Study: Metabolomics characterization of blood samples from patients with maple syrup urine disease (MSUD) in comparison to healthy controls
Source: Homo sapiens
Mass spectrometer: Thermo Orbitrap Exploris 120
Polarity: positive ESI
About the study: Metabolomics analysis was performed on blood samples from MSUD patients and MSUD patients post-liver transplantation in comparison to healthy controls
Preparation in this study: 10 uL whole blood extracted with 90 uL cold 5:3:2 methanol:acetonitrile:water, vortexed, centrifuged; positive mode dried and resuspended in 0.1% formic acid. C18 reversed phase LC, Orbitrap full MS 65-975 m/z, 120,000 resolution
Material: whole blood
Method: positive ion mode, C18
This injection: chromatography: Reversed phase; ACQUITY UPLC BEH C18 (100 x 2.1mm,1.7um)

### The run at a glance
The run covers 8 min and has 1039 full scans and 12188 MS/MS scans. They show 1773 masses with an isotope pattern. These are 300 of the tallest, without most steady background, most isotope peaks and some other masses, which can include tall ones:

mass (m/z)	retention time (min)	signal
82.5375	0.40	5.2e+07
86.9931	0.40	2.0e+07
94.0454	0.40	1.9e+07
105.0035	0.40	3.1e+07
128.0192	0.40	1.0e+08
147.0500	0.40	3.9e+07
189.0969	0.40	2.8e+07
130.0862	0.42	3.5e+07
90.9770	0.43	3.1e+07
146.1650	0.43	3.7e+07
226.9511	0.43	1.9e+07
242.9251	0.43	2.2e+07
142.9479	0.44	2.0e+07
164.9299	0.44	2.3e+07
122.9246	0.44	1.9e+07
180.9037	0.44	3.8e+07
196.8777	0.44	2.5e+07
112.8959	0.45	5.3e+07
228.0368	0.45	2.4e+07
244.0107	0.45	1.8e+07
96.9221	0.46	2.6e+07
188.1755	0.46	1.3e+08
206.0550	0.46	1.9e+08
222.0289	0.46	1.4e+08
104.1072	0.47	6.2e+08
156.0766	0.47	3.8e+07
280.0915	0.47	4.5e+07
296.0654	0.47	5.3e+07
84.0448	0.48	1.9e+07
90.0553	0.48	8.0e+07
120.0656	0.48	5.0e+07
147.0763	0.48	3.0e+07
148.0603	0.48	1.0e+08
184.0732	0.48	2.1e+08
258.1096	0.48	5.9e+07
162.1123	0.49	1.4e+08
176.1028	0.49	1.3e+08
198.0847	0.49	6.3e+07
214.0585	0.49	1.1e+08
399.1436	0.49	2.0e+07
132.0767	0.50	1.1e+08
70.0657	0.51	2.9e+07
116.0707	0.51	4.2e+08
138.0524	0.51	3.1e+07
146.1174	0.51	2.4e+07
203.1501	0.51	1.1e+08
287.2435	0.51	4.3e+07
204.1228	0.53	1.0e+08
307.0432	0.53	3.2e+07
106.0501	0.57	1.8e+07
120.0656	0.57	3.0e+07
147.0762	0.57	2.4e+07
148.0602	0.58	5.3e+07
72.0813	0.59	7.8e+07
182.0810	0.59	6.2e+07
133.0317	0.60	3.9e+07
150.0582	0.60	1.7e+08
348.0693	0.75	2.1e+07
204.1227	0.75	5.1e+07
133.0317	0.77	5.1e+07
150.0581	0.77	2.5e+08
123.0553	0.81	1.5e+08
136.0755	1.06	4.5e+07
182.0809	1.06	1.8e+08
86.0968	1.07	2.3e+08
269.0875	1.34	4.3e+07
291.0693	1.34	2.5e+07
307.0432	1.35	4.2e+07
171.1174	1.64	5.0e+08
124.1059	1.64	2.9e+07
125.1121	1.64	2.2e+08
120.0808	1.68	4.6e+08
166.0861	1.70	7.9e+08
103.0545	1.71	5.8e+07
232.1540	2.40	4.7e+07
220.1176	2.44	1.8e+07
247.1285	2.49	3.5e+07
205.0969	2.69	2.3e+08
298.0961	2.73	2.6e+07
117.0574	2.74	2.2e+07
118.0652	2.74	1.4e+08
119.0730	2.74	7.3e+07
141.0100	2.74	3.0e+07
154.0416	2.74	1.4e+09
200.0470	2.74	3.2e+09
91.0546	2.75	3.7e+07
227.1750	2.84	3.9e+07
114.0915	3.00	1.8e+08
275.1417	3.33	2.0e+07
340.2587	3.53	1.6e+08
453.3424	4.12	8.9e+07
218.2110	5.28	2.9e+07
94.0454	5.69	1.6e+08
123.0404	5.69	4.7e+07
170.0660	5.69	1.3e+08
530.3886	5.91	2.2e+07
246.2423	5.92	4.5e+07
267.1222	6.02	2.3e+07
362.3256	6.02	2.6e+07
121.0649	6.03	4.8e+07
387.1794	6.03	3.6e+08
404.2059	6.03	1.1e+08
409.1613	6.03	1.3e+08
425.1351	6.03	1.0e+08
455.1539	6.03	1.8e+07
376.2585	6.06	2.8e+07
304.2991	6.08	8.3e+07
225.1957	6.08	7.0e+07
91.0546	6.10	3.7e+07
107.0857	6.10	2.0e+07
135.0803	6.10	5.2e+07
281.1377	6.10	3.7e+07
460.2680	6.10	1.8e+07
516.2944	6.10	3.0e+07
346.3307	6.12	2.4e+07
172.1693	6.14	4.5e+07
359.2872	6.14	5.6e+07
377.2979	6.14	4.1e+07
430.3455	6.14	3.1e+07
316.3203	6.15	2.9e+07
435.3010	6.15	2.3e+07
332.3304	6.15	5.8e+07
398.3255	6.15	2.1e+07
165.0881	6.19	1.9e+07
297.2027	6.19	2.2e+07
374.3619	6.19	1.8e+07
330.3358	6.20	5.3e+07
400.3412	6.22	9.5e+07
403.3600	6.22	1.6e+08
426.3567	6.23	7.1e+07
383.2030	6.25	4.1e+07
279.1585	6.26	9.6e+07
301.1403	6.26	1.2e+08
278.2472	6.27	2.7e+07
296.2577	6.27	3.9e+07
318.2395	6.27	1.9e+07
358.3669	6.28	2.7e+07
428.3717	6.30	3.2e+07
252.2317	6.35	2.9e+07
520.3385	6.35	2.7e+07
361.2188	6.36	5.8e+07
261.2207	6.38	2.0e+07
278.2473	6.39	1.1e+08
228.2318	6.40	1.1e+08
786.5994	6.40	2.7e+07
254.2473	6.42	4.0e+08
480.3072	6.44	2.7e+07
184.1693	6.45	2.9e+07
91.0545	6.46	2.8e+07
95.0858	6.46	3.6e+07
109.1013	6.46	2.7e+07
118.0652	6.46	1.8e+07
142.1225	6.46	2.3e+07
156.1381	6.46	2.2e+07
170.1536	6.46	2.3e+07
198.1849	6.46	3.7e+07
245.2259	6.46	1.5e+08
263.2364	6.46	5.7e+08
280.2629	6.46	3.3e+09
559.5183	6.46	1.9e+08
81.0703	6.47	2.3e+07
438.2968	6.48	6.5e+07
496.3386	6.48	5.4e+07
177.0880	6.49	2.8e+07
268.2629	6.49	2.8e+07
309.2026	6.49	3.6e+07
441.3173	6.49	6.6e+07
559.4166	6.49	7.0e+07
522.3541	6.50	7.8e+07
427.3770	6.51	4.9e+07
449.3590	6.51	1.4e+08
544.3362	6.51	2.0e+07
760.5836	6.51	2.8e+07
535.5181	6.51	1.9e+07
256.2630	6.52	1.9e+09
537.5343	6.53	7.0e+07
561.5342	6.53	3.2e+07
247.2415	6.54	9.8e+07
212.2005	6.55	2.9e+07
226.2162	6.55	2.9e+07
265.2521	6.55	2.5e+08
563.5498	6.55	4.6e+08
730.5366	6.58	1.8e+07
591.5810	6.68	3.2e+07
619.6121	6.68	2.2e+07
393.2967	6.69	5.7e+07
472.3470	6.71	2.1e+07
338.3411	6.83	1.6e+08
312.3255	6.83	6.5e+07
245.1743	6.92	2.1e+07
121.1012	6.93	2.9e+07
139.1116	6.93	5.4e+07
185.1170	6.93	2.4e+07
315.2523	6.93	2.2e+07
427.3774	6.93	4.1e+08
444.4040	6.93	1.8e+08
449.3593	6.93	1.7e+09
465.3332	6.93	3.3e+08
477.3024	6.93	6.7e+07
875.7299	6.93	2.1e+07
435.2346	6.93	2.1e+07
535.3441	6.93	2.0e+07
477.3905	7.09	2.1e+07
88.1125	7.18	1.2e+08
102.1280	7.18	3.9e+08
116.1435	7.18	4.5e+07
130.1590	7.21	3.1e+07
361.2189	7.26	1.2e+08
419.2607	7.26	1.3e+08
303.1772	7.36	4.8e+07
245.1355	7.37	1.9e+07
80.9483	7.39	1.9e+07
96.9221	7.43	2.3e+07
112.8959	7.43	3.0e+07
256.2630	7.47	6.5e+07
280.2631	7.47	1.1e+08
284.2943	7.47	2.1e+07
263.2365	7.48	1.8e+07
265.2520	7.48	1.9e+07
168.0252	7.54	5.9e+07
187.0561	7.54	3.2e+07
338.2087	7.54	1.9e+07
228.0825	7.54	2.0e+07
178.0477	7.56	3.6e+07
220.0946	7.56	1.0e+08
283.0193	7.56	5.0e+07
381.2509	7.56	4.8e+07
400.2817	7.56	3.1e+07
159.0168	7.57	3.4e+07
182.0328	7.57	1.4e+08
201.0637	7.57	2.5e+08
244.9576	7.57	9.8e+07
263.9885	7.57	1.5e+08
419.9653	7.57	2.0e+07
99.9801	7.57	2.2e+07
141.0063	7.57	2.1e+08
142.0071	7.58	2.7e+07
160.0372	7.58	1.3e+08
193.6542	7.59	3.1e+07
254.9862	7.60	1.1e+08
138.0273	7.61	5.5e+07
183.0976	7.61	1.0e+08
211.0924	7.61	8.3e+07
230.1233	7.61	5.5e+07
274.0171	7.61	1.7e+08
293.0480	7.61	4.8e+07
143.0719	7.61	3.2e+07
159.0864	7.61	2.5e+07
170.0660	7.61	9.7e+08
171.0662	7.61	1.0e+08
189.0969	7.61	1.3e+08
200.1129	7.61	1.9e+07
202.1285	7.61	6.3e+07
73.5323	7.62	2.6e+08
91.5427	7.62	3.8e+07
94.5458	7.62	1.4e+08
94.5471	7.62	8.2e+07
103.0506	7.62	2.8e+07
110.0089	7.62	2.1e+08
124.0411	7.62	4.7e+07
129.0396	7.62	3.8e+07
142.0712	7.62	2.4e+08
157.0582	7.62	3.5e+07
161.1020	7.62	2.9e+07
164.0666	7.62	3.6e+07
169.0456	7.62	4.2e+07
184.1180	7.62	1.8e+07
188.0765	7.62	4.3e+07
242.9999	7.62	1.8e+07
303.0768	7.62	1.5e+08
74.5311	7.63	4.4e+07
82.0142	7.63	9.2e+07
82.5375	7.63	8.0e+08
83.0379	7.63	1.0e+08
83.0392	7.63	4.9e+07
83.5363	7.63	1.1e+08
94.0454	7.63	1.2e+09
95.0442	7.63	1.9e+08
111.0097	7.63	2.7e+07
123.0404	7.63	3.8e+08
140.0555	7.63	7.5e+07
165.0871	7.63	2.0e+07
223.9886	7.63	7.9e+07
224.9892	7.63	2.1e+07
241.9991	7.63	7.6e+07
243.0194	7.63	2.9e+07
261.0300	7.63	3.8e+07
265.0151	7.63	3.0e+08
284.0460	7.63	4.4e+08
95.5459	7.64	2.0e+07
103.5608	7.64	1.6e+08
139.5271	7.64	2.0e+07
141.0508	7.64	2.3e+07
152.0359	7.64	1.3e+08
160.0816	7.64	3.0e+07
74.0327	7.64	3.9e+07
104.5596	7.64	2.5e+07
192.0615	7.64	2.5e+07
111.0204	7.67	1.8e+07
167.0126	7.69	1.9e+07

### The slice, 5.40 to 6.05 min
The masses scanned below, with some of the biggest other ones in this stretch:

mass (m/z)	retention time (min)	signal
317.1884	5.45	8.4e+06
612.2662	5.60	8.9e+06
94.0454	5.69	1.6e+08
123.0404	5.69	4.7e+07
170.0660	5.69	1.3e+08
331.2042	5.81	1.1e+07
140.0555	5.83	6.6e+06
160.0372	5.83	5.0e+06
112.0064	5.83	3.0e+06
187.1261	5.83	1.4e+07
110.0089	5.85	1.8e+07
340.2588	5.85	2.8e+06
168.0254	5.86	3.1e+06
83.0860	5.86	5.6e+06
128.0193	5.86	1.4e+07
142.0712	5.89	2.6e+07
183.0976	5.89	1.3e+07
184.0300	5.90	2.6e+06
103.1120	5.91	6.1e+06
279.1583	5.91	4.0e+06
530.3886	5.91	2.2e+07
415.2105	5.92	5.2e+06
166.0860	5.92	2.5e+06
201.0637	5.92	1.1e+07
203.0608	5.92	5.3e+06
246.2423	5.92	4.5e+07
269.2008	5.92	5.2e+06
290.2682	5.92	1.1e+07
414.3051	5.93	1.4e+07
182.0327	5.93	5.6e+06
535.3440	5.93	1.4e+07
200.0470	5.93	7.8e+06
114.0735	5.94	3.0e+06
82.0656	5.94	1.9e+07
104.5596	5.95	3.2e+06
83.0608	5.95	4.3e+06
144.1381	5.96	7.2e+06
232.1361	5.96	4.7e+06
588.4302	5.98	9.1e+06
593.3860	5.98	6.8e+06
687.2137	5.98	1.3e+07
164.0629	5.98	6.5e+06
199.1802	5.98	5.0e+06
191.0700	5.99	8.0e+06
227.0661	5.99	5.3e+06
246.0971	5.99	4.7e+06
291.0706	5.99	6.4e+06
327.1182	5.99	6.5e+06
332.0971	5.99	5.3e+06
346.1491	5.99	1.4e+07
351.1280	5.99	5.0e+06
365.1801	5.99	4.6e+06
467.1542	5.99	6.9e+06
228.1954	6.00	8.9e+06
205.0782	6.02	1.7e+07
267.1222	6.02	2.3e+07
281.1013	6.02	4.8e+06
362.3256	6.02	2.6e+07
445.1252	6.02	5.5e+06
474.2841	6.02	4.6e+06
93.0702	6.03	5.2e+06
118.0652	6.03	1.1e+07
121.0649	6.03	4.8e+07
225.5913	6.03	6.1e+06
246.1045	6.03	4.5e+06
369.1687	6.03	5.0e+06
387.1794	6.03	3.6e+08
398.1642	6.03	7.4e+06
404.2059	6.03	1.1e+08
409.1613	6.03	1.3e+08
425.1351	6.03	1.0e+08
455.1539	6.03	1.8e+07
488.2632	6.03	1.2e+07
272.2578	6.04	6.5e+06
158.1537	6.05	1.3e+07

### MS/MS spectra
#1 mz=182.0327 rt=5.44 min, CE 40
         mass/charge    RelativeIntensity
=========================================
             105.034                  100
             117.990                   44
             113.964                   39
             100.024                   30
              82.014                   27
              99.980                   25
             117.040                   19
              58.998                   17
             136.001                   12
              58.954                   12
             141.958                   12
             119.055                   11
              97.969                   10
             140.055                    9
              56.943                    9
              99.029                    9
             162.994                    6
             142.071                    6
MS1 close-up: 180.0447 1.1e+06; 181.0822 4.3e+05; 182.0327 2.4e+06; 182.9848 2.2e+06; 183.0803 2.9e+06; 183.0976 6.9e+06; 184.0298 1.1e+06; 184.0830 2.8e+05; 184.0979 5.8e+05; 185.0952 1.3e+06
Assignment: Unknown.

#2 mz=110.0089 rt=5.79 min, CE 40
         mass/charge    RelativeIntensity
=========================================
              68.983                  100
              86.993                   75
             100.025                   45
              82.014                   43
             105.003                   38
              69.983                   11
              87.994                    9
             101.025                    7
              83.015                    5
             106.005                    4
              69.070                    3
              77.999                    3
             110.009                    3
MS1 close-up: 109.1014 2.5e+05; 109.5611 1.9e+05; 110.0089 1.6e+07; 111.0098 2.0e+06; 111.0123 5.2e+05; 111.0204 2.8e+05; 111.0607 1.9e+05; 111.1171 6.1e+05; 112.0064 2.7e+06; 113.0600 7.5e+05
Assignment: Probably not a sample metabolite as such: magnesium adduct ion, MgC3H4NO2+. Confidence 0.96.

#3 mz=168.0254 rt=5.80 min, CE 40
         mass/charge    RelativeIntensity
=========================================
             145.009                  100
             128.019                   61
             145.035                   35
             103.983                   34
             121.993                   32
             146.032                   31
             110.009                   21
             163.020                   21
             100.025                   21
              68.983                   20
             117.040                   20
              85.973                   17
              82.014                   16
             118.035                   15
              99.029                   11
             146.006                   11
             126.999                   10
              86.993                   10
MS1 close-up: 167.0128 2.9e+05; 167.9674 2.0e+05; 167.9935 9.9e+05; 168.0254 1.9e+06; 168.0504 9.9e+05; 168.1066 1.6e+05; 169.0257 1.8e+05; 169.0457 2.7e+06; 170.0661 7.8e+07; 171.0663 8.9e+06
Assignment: Probably not a sample metabolite as such: magnesium adduct ion, MgC4H6N3O3+. Confidence 0.53. The spectrum may be mixed.

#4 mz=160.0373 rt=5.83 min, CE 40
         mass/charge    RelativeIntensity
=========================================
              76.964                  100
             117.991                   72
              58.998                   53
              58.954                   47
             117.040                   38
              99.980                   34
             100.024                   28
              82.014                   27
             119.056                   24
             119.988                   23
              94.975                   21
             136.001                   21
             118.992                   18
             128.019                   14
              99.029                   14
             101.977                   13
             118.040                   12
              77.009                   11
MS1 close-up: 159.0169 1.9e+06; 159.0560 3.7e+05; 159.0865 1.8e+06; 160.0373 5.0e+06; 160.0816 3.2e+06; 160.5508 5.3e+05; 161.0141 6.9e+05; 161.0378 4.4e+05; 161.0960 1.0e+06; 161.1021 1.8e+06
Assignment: Probably not a sample metabolite as such: magnesium adduct ion, MgC5H11NOCl+. Confidence 0.57.

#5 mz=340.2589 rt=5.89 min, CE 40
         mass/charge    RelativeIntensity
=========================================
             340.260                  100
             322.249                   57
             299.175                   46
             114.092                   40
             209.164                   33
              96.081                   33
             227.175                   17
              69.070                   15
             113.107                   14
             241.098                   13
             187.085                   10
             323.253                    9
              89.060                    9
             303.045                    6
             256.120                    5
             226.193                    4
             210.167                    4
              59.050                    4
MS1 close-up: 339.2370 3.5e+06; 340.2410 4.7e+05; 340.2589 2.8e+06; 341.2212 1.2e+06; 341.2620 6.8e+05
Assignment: [M+H]+ of C18H33N3O3; best candidate, uncertain: O=C1CCCCCNC(=O)CCCCCNC(=O)CCCCCN1. Confidence 0.62.
Ranked candidates:
  0.62 O=C1CCCCCNC(=O)CCCCCNC(=O)CCCCCN1 as [M+H]+
  0.03 6-[6-(6-aminohexanoylamino)hexanoylamino]hexanoic acid, NCCCCCC(=O)NCCCCCC(=O)NCCCCCC(=O)O as [M+H-H2O]+
  0.35 none of these
Assigned peaks:
  m/z 59.050 C3H7O+
  m/z 69.070 C5H9+
  m/z 96.081 C6H10N+
  m/z 113.107 C6H13N2+
  m/z 114.092 C6H12NO+
  m/z 209.164 C12H21N2O+ loss of C6H13NO2
  m/z 227.175 C12H23N2O2+ loss of C6H11NO
  m/z 322.249 C18H32N3O2+ loss of H2O
  m/z 340.260 C18H34N3O3+ precursor

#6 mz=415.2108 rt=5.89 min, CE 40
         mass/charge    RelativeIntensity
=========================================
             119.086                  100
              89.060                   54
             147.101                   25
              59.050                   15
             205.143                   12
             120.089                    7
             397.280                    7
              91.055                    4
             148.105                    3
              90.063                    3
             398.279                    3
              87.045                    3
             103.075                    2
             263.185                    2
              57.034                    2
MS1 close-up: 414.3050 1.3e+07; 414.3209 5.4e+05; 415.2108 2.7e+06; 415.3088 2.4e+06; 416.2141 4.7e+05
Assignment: Best ion formula, uncertain: C24H31O6+. Confidence 0.79.
Assigned peaks:
  m/z 59.050 C3H7O+
  m/z 91.055 C7H7+
  m/z 119.086 C9H11+
  m/z 147.101 C7H15O3+
  m/z 205.143 C10H21O4+

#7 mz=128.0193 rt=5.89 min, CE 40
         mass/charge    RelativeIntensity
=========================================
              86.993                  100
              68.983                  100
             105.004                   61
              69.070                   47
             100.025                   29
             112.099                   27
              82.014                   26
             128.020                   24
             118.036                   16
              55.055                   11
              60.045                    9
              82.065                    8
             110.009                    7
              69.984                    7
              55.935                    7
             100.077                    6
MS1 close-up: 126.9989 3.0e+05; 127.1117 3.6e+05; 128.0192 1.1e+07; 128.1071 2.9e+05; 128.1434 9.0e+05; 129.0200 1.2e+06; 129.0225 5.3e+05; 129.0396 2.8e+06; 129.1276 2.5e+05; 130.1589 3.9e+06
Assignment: Probably not a sample metabolite as such: magnesium adduct ion, MgC3H6NO3+. Confidence 0.82.

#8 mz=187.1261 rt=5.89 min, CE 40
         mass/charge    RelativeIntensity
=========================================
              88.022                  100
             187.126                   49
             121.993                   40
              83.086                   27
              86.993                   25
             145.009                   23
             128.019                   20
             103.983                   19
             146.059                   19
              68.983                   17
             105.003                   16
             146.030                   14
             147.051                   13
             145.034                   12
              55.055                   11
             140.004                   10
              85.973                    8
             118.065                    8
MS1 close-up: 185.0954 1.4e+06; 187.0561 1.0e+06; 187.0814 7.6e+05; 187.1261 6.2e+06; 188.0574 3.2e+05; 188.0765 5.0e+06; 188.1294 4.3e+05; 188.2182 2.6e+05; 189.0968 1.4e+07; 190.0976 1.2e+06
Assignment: Best ion formula, uncertain: C9H19N2S+. This spectrum alone may not be enough to confirm it. Some main peaks are unassigned, so the spectrum may be mixed.

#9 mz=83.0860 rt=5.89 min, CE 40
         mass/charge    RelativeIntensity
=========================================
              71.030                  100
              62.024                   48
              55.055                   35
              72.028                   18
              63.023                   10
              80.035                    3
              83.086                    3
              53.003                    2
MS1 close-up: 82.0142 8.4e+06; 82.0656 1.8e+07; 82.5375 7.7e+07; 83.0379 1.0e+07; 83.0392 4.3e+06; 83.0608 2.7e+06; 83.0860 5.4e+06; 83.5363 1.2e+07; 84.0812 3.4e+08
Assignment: Neutral losses: C2H4 to 55.055. Small ions: 55.055 C4H7+. The spectrum may be mixed.

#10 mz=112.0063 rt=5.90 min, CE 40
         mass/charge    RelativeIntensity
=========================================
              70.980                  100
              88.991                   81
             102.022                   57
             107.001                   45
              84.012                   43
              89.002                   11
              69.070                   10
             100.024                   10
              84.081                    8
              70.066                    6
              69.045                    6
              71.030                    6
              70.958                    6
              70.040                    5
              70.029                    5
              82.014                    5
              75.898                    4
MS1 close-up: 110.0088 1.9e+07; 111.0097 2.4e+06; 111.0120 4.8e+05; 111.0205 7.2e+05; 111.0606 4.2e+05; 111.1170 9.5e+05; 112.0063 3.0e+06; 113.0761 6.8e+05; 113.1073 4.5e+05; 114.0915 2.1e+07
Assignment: Probably not a sample metabolite as such: calcium adduct ion, CaC3H6NO+. Confidence 0.65.

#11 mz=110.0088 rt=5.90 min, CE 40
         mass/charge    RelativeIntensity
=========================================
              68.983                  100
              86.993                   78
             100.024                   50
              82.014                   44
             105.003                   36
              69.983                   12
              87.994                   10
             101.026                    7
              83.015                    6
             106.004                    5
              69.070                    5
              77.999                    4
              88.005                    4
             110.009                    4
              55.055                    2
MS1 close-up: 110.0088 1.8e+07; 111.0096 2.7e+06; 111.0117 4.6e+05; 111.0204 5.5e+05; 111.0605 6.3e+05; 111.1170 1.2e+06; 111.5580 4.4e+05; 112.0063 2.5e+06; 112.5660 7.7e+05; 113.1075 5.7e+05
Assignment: Probably not a sample metabolite as such: magnesium adduct ion, MgC3H4NO2+. Confidence 0.88.

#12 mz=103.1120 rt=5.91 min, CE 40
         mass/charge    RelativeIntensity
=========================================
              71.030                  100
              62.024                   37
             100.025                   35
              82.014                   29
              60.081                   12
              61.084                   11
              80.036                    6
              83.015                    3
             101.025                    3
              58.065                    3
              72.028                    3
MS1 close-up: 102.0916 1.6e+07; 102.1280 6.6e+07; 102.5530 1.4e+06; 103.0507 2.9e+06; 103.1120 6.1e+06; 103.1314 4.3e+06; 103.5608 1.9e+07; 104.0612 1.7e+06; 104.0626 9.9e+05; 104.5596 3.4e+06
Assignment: Best ion formula, uncertain: C6H15O+. Another ion of the same compound would help confirm this. Some main peaks are unassigned, so the spectrum may be mixed. The spectrum may be mixed.

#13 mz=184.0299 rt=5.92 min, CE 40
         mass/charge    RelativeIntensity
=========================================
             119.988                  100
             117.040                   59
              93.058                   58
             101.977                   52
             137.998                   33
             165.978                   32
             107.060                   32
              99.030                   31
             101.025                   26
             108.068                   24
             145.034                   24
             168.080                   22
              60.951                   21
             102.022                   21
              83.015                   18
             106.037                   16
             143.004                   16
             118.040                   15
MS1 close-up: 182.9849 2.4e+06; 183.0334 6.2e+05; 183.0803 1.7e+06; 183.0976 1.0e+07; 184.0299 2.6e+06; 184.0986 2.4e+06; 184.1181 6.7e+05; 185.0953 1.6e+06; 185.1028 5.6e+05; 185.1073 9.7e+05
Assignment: Small ions: 107.060 C6H7N2+. The spectrum may be mixed.

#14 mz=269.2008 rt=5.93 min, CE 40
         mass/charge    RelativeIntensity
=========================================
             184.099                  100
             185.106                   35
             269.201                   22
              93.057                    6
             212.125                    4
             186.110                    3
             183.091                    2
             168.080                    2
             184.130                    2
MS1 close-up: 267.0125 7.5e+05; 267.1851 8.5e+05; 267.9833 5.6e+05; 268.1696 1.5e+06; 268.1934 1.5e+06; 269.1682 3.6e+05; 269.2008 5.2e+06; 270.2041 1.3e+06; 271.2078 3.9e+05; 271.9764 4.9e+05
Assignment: [M+H]+ of C18H24N2, probably 6PPD, CC(C)CC(C)Nc1ccc(Nc2ccccc2)cc1. This spectrum alone may not be enough to confirm it. Confidence 0.71.
Ranked candidates for C18H24N2 [M+H]+:
  0.71 6PPD, CC(C)CC(C)Nc1ccc(Nc2ccccc2)cc1
  0.29 none of these
Assigned peaks:
  m/z 184.099 C12H12N2+•
  m/z 269.201 C18H25N2+ precursor

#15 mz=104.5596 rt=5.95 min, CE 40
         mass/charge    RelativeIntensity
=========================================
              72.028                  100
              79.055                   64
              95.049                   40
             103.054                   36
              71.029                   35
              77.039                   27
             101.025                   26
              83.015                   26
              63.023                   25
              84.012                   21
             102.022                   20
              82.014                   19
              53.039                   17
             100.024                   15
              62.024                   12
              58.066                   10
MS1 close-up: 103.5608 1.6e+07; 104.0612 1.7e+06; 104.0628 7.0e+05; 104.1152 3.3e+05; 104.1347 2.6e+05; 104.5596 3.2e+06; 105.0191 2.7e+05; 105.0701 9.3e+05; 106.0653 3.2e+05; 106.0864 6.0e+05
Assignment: No confident match or formula. The spectrum may be mixed.

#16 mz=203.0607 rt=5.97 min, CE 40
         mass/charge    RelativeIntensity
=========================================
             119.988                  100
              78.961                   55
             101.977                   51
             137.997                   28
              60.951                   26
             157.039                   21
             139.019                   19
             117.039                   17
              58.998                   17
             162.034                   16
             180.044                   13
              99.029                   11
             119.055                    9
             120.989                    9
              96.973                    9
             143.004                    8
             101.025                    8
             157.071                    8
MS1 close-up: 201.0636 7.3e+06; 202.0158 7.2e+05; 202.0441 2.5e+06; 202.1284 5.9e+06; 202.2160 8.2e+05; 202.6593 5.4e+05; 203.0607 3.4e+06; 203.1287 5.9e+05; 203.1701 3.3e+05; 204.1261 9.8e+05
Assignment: No confident match or formula.

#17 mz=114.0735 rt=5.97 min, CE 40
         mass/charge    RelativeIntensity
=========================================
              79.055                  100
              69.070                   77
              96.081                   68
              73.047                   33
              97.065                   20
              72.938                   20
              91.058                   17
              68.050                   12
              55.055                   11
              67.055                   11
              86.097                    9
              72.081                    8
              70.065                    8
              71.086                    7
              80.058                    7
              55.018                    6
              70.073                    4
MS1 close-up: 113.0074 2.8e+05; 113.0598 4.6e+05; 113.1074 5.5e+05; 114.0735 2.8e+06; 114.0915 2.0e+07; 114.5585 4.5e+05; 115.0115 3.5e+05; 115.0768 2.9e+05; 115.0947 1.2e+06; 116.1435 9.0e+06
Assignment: Unknown. The spectrum may be mixed.

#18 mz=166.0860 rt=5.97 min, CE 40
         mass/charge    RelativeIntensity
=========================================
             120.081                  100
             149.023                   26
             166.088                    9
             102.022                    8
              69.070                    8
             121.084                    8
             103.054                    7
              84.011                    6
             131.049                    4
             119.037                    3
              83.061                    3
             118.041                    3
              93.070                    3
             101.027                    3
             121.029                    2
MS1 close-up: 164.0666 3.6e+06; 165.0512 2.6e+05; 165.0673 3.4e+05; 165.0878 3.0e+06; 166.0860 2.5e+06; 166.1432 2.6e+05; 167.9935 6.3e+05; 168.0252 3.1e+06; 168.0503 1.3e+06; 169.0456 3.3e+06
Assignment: [M+H]+ of C9H11NO2; best candidate, uncertain: Phenylalanine, NC(Cc1ccccc1)C(=O)O. Confidence 0.65. Class: Carboxylic acids and derivatives.
Ranked candidates for C9H11NO2 [M+H]+:
  0.65 Phenylalanine, NC(Cc1ccccc1)C(=O)O
  0.35 none of these
Assigned peaks:
  m/z 69.070 C5H9+ loss of C4H3NO2
  m/z 103.054 C8H7+ loss of CH5NO2
  m/z 120.081 C8H10N+ loss of CH2O2
  m/z 166.088 C9H12NO2+ precursor

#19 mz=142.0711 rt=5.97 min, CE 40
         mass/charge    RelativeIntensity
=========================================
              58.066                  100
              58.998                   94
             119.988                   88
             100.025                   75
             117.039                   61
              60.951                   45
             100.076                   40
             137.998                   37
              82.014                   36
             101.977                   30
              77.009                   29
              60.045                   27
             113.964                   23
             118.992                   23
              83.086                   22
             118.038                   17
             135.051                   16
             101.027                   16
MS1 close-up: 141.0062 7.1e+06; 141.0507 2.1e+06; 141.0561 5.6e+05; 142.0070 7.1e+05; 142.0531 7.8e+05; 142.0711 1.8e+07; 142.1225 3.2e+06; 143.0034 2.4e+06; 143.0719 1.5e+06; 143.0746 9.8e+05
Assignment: Neutral losses: C3H6 to 100.025.

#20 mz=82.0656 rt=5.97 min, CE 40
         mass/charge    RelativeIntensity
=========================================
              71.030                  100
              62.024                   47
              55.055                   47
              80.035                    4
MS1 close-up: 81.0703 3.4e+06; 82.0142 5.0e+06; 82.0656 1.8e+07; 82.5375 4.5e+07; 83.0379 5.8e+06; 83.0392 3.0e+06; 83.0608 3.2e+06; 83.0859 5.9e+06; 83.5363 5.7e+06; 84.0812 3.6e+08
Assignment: Neutral losses: HCN to 55.055. Small ions: 55.055 C4H7+. The spectrum may be mixed.

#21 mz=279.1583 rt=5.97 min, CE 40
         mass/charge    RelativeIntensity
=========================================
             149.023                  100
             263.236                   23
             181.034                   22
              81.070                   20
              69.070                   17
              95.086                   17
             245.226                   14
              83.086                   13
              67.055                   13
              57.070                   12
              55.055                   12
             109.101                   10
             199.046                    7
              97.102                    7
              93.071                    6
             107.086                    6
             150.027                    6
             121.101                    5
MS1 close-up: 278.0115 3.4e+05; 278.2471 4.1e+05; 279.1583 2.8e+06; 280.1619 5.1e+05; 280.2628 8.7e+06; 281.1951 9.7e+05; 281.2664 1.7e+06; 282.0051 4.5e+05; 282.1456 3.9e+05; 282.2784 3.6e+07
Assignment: C16H23O4+; most likely C16H22O4 as [M+H]+. No structure assigned. Confidence 1.00. Class: Benzene and substituted derivatives.
Assigned peaks:
  m/z 55.055 C4H7+
  m/z 57.070 C4H9+
  m/z 67.055 C5H7+
  m/z 69.070 C5H9+
  m/z 81.070 C6H9+ loss of C10H14O4
  m/z 83.086 C6H11+ loss of C10H12O4
  m/z 93.071 C7H9+ loss of C9H14O4
  m/z 95.086 C7H11+ loss of C9H12O4
  m/z 97.102 C7H13+ loss of C9H10O4
  m/z 107.086 C8H11+ loss of C8H12O4
  m/z 109.101 C8H13+ loss of C8H10O4
  m/z 121.101 C9H13+ loss of C7H10O4
  m/z 149.023 C8H5O3+ loss of C8H18O

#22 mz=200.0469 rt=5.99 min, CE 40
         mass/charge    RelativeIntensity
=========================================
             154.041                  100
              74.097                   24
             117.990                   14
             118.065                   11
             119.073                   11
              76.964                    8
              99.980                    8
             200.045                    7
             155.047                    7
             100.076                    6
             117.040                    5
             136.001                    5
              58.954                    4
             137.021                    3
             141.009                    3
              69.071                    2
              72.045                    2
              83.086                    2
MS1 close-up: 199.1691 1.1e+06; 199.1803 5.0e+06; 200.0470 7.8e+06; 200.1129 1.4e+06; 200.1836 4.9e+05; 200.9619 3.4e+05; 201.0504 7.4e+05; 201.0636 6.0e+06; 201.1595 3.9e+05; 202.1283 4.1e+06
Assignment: [M+H]+ of C9H10ClNO2; best candidate, uncertain: Fenclonine, NC(Cc1ccc(Cl)cc1)C(=O)O. Confidence 0.53.
Ranked candidates for C9H10ClNO2 [M+H]+:
  0.53 Fenclonine, NC(Cc1ccc(Cl)cc1)C(=O)O
  0.07 2-Chloro-phenylalanine, NC(Cc1ccccc1Cl)C(=O)O
  0.05 3-chloro-phenylalanine, NC(Cc1cccc(Cl)c1)C(=O)O
  0.35 none of these
Assigned peaks:
  m/z 100.076 C5H10NO+ loss of C4HClO
  m/z 118.065 C8H8N+ loss of CH3ClO2
  m/z 119.073 C8H9N+•
  m/z 154.041 C8H9ClN+ loss of CH2O2
  m/z 200.045 C9H11ClNO2+ precursor

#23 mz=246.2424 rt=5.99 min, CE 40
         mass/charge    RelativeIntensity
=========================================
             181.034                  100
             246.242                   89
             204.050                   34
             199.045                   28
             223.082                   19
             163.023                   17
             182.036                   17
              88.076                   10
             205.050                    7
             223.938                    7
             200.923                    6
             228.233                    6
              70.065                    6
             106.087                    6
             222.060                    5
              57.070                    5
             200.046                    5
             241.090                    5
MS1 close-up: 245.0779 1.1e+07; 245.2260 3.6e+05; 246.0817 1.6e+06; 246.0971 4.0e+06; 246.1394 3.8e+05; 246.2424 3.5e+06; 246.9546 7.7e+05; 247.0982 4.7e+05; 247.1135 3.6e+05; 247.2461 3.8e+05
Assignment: Ion formula C14H32NO2+; adduct and structure open. Some main peaks are unassigned, so the spectrum may be mixed. The spectrum may be mixed.

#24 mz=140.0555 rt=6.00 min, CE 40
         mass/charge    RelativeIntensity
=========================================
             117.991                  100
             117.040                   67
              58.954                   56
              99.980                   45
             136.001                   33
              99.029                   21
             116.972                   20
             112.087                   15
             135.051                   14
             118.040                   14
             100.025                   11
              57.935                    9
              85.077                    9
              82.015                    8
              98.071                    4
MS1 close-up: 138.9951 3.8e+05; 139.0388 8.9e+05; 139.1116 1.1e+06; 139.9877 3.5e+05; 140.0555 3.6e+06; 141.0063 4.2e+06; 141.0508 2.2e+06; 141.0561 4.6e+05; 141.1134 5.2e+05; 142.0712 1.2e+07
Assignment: Probably not a sample metabolite as such: magnesium adduct ion, MgC5H10NO2+. Confidence 0.67.

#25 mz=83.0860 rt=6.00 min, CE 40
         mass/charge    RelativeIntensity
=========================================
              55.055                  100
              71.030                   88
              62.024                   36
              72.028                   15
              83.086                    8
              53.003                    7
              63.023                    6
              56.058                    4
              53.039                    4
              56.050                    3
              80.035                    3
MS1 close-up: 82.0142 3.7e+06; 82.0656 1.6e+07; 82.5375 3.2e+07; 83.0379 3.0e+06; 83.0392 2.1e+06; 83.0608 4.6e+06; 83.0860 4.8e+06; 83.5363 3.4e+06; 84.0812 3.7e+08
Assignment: Neutral losses: C2H4 to 55.055. Small ions: 55.055 C4H7+. The spectrum may be mixed.

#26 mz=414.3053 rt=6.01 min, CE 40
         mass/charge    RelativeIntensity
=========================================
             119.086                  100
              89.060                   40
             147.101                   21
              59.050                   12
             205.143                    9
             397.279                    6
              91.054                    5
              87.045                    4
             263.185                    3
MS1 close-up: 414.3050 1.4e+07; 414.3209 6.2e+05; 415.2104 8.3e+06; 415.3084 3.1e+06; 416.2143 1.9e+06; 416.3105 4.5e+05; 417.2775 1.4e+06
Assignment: C19H44NO8+; most likely C19H40O8 as [M+NH4]+. No structure assigned. Confidence 0.77.
Assigned peaks:
  m/z 59.050 C3H7O+
  m/z 89.060 C4H9O2+
  m/z 91.054 C7H7+
  m/z 119.086 C9H11+
  m/z 147.101 C7H15O3+
  m/z 205.143 C10H21O4+
  m/z 397.279 C19H41O8+ loss of NH3

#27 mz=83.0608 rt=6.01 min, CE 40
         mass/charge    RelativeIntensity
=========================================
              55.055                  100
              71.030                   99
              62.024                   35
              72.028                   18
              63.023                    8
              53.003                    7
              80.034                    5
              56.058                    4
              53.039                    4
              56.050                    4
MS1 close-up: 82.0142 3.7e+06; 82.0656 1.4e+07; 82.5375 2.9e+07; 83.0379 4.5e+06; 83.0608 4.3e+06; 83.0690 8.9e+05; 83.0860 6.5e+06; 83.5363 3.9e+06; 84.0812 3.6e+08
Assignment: Small ions: 55.055 C4H7+. The spectrum may be mixed.

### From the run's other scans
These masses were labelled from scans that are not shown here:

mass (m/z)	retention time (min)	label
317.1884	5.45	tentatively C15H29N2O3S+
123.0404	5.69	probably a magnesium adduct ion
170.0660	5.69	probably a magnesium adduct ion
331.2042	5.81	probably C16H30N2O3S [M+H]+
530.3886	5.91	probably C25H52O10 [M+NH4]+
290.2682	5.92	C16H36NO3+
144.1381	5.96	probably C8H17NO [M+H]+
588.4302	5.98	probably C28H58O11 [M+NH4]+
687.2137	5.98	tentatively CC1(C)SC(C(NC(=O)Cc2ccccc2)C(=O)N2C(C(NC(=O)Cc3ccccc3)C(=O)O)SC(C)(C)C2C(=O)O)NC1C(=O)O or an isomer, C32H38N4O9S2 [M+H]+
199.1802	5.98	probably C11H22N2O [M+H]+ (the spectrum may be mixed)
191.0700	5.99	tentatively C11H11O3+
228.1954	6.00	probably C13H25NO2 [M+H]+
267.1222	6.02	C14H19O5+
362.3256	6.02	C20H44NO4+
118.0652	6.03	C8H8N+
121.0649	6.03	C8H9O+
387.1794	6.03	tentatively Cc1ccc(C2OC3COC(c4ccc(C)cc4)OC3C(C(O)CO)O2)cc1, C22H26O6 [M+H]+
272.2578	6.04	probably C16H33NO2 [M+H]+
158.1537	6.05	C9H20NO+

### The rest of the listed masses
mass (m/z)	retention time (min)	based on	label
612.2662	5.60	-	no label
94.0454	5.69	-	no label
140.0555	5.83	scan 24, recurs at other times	probably a magnesium adduct ion (perhaps background, or a peak's tail)
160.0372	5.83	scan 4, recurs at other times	probably a magnesium adduct ion (perhaps background, or a peak's tail)
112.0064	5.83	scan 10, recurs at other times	probably a calcium adduct ion (perhaps background, or a peak's tail)
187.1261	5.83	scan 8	tentatively C9H19N2S+ (the spectrum may be mixed)
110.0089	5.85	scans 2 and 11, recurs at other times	probably a magnesium adduct ion (perhaps background, or a peak's tail)
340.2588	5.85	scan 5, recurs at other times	tentatively O=C1CCCCCNC(=O)CCCCCNC(=O)CCCCCN1, C18H33N3O3 [M+H]+, usually a lab contaminant (perhaps background, or a peak's tail)
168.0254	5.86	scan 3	probably a magnesium adduct ion
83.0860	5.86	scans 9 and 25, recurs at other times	no label (perhaps background, or a peak's tail)
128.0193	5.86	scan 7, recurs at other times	probably a magnesium adduct ion (perhaps background, or a peak's tail)
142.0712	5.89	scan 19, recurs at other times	no label (perhaps background, or a peak's tail)
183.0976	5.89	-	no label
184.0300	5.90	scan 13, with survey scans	probably an isotope peak of 182.0327
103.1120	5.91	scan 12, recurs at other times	tentatively C6H15O+ (the spectrum may be mixed) (perhaps background, or a peak's tail)
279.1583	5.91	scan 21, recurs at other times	probably C16H22O4 [M+H]+ (perhaps background, or a peak's tail)
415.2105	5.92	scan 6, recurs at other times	tentatively C24H31O6+ (perhaps background, or a peak's tail)
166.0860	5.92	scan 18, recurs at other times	tentatively Phenylalanine, C9H11NO2 [M+H]+ (perhaps background, or a peak's tail)
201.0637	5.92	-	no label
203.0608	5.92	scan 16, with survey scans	probably an isotope peak of 201.0637
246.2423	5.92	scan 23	probably C14H32NO2+ (the spectrum may be mixed)
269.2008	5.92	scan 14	likely 6PPD, C18H24N2 [M+H]+, usually a lab contaminant
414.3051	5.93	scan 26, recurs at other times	probably C19H40O8 [M+NH4]+ (perhaps background, or a peak's tail)
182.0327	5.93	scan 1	no label
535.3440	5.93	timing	probably [M+Na]+ of the molecule that gives 530.3886 (C25H52O10)
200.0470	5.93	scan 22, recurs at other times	tentatively Fenclonine, C9H10ClNO2 [M+H]+, often an added standard (perhaps background, or a peak's tail)
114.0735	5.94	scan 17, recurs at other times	no label (perhaps background, or a peak's tail)
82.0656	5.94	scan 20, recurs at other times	no label (perhaps background, or a peak's tail)
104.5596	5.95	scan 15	no label
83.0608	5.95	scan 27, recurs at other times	no label (perhaps background, or a peak's tail)
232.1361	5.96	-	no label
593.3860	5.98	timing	probably [M+Na]+ of the molecule that gives 588.4302 (C28H58O11)
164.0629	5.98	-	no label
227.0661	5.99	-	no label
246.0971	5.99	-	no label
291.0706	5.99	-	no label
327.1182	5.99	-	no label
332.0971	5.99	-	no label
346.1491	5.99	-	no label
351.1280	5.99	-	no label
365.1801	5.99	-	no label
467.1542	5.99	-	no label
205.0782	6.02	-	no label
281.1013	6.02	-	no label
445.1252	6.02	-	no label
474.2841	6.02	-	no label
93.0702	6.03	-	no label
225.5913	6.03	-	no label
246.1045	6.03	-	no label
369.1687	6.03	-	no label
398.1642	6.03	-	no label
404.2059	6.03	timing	probably [M+NH4]+ of the molecule that gives 387.1794 (C22H26O6)
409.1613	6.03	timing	probably [M+Na]+ of the molecule that gives 387.1794 (C22H26O6)
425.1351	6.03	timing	probably [M+K]+ of the molecule that gives 387.1794 (C22H26O6)
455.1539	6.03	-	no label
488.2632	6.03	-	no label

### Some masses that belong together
- At 5.91 min, 2 masses probably come from one molecule, C25H52O10: 530.3886 [M+NH4]+ and 535.3440 [M+Na]+.
- At 5.98 min, 2 masses probably come from one molecule, C28H58O11: 588.4302 [M+NH4]+ and 593.3860 [M+Na]+.
- At 6.03 min, 4 masses probably come from one molecule, tentatively Cc1ccc(C2OC3COC(c4ccc(C)cc4)OC3C(C(O)CO)O2)cc1 (C22H26O6): 387.1794 [M+H]+, 409.1613 [M+Na]+, 404.2059 [M+NH4]+ and 425.1351 [M+K]+.